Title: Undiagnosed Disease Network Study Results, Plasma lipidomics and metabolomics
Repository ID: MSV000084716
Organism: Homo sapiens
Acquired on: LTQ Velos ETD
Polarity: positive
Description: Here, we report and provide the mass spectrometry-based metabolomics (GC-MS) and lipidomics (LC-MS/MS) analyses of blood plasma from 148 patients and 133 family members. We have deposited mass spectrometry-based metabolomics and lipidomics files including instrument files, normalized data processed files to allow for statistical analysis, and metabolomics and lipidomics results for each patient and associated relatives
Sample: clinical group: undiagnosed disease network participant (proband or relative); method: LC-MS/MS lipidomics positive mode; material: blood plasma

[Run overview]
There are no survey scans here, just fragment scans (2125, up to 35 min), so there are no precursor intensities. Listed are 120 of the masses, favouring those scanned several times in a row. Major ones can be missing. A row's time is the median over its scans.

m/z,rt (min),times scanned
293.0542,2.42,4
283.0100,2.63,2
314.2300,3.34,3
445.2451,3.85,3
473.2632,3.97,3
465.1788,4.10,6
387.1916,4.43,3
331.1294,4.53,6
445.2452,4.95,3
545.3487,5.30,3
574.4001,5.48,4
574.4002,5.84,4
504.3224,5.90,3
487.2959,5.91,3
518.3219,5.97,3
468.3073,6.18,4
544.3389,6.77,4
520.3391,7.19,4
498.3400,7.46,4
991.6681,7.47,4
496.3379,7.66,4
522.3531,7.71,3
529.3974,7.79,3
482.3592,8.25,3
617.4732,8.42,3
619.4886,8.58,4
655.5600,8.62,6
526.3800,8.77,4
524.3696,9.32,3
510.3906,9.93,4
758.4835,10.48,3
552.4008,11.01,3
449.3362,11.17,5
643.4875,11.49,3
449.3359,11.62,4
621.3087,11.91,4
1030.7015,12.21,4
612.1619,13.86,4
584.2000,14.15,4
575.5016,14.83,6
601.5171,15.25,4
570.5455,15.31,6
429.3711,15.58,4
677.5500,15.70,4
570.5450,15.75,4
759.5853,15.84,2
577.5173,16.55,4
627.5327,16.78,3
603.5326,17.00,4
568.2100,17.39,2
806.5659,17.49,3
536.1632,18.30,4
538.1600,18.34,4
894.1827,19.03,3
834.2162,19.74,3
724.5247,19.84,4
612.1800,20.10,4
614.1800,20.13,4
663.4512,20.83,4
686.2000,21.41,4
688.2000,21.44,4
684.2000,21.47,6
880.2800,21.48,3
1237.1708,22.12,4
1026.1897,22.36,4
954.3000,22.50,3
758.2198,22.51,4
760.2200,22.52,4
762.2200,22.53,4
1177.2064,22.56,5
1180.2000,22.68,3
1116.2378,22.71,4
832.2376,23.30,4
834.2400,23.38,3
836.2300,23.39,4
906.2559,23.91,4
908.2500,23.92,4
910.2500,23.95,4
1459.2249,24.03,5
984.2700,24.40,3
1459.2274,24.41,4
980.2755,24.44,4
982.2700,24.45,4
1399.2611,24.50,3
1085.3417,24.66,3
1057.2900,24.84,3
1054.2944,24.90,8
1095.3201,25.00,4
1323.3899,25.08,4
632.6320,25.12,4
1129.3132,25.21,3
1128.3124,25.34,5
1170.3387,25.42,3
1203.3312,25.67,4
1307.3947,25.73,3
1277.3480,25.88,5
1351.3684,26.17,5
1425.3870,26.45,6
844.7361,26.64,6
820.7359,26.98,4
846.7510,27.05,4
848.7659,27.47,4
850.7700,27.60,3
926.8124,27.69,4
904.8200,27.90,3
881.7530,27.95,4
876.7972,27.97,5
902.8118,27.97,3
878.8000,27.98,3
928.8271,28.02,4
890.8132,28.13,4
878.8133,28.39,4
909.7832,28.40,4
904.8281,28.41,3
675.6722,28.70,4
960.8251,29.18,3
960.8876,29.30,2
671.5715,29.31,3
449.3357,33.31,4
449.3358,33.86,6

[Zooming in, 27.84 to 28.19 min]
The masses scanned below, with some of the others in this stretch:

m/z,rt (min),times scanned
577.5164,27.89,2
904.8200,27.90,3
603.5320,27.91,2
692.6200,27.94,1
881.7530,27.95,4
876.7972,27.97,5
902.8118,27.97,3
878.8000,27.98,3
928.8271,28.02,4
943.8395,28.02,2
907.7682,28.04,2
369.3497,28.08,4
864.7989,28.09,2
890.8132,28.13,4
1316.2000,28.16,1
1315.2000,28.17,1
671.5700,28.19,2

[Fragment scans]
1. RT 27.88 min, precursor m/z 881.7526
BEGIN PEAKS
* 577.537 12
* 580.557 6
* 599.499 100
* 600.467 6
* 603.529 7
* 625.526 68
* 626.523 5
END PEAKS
Likely formula C55H102O6 ([M+Na]+, ion C55H102NaO6+). (p = 0.91). Class: Glycerolipids. A better scan would help confirm this.
Peak assignments: 603.529 C37H72NaO4+; 599.499 C37H68NaO4+

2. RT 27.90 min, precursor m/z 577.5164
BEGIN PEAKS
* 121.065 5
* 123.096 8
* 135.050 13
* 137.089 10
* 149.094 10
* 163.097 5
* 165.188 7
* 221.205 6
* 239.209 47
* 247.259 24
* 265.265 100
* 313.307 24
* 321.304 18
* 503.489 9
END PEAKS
Ion formula C37H69O4+; adduct and structure open. A better scan would help confirm this. Some main peaks are unassigned, so the spectrum may be mixed.

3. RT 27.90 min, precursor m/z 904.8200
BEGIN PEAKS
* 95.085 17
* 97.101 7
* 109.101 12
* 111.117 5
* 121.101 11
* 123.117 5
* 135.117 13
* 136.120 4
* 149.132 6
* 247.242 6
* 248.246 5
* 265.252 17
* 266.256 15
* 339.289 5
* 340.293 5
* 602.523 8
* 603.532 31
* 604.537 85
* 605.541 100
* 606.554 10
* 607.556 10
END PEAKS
Ion formula C57H108NO6+; adduct and structure open. What was isolated is the M+2 isotope of that ion.

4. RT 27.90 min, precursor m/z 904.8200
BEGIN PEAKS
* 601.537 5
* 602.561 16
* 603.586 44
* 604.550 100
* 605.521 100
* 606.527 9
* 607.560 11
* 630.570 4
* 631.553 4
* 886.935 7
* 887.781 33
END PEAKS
Tentative composition C57H108NO6+. What was isolated is the M+2 isotope of that ion.

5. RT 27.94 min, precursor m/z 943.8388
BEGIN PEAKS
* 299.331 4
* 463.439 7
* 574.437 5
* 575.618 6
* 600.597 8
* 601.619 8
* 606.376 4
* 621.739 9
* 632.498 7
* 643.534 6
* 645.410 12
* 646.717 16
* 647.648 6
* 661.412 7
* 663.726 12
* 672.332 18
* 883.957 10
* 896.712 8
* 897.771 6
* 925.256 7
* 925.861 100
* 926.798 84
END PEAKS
Tentative composition C59H111N2O6+. Another ion of the same compound would help confirm this.

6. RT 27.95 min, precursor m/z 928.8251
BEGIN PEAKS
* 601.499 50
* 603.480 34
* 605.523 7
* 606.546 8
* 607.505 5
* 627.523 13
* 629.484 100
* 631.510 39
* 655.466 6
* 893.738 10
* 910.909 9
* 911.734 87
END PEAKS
Ion formula C59H110NO6+; adduct and structure open. A better scan would help confirm this. Some main peaks are unassigned, so the spectrum may be mixed.

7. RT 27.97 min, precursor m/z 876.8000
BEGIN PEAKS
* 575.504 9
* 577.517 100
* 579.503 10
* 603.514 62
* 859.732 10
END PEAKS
Comes out with scan 1, and together they fit one molecule, C55H102O6, as [M+Na]+ there and [M+NH4]+ here. That would make the ion C55H106NO6+.
Peak assignments: 577.517 C37H69O4+; 575.504 C37H67O4+

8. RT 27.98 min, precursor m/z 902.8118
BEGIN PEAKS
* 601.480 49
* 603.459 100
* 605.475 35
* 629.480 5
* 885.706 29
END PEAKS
Ion formula C57H108NO6+; adduct and structure open. Some main peaks are unassigned, so the spectrum may be mixed.

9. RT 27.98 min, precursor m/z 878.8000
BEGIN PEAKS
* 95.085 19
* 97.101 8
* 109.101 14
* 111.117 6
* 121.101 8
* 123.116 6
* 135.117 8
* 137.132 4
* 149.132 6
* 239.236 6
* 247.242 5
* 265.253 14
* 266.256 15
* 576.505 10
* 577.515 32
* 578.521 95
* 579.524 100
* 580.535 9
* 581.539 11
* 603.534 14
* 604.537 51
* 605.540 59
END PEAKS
Tentative composition C55H106NO6+. What was isolated is the M+2 isotope of that ion.

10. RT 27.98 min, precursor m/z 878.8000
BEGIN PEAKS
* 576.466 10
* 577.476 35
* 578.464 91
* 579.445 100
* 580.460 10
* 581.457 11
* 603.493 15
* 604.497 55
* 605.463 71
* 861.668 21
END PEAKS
Tentative composition C55H106NO6+. What was isolated is the M+2 isotope of that ion.

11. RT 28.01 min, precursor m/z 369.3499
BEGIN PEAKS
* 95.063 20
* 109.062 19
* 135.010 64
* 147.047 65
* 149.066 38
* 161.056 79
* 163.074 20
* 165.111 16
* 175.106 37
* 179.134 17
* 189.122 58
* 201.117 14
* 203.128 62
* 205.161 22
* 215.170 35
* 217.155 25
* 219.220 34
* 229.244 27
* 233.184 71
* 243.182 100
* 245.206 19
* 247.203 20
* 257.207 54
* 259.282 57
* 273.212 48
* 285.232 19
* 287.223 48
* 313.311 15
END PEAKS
Ion formula C27H45+; adduct and structure open. A better scan would help confirm this. Some main peaks are unassigned, so the spectrum may be mixed.

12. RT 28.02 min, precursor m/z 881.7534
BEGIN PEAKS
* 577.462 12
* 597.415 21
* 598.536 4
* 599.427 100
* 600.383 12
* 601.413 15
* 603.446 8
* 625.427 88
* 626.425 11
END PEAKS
Ion formula C55H102NaO6+; adduct and structure open. A better scan would help confirm this.

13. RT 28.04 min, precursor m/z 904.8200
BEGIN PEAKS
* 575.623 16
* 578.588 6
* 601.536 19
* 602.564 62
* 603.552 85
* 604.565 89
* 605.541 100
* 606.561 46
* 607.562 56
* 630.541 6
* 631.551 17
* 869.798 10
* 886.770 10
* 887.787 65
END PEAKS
Tentative composition C57H108NO6+. What was isolated is the M+2 isotope of that ion. (p = 0.70)

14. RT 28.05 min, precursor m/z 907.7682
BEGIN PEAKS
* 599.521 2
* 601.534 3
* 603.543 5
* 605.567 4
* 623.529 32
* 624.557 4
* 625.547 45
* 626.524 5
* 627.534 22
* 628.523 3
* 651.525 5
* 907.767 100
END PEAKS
Ion formula C57H104NaO6+; adduct and structure open. A better scan would help confirm this.

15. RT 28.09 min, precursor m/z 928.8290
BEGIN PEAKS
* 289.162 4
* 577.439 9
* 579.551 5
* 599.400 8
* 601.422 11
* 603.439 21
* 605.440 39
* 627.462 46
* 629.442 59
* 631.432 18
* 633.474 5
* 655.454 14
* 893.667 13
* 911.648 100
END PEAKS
Tentative composition C59H110NO6+. Some main peaks are unassigned, so the spectrum may be mixed.

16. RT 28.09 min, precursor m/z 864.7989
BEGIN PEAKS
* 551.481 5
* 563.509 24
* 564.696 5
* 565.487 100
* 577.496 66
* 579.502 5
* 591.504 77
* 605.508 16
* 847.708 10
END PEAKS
Ion formula C54H106NO6+; adduct and structure open. A better scan would help confirm this. Some main peaks are unassigned, so the spectrum may be mixed.

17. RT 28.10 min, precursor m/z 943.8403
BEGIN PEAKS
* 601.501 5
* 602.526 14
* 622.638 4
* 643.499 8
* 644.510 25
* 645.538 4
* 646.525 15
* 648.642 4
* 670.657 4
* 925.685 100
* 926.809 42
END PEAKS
Tentative composition C59H111N2O6+. Another ion of the same compound would help confirm this.

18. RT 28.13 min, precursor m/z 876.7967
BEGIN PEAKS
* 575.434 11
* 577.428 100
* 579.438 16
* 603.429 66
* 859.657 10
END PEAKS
This mass peaks at the same time as that of scan 1, and the two masses fit one molecule, C55H102O6, as [M+Na]+ there and [M+NH4]+ here. That would make the ion C55H106NO6+.

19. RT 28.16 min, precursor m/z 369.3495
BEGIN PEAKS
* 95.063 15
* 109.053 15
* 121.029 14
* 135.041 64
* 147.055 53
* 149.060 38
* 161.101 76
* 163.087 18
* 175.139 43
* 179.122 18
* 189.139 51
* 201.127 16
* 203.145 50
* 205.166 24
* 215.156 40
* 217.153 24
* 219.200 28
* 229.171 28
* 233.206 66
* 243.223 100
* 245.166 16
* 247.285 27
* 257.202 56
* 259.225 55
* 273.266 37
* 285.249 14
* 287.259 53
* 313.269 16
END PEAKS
Ion formula C27H45+; adduct and structure open. A better scan would help confirm this. Some main peaks are unassigned, so the spectrum may be mixed.

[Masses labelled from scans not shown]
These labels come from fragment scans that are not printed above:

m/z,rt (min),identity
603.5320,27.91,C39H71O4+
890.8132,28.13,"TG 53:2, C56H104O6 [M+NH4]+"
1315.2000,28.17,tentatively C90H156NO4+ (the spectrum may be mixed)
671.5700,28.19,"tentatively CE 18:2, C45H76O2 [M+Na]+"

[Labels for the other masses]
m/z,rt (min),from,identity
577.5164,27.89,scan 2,probably C37H69O4+ (the spectrum may be mixed)
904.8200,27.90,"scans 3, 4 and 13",perhaps an isotope peak of C57H108NO6+
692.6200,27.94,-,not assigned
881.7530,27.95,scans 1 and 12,probably C55H102O6 [M+Na]+
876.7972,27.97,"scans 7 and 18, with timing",probably [M+NH4]+ of the molecule that gives 881.7530 (C55H102O6)
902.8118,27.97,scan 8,probably C57H108NO6+ (the spectrum may be mixed)
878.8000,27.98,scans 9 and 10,perhaps an isotope peak of C55H106NO6+
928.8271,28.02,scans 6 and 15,probably C59H110NO6+ (the spectrum may be mixed)
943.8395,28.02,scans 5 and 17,tentatively C59H111N2O6+
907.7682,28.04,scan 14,probably C57H104NaO6+
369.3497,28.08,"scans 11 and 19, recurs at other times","probably C27H45+ (the spectrum may be mixed) (perhaps background, or a peak's tail)"
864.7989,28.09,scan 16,probably C54H106NO6+ (the spectrum may be mixed)
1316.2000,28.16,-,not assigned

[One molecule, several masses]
- At 27.95 min, 2 masses probably come from one molecule, C55H102O6: 881.7530 [M+Na]+ and 876.7972 [M+NH4]+.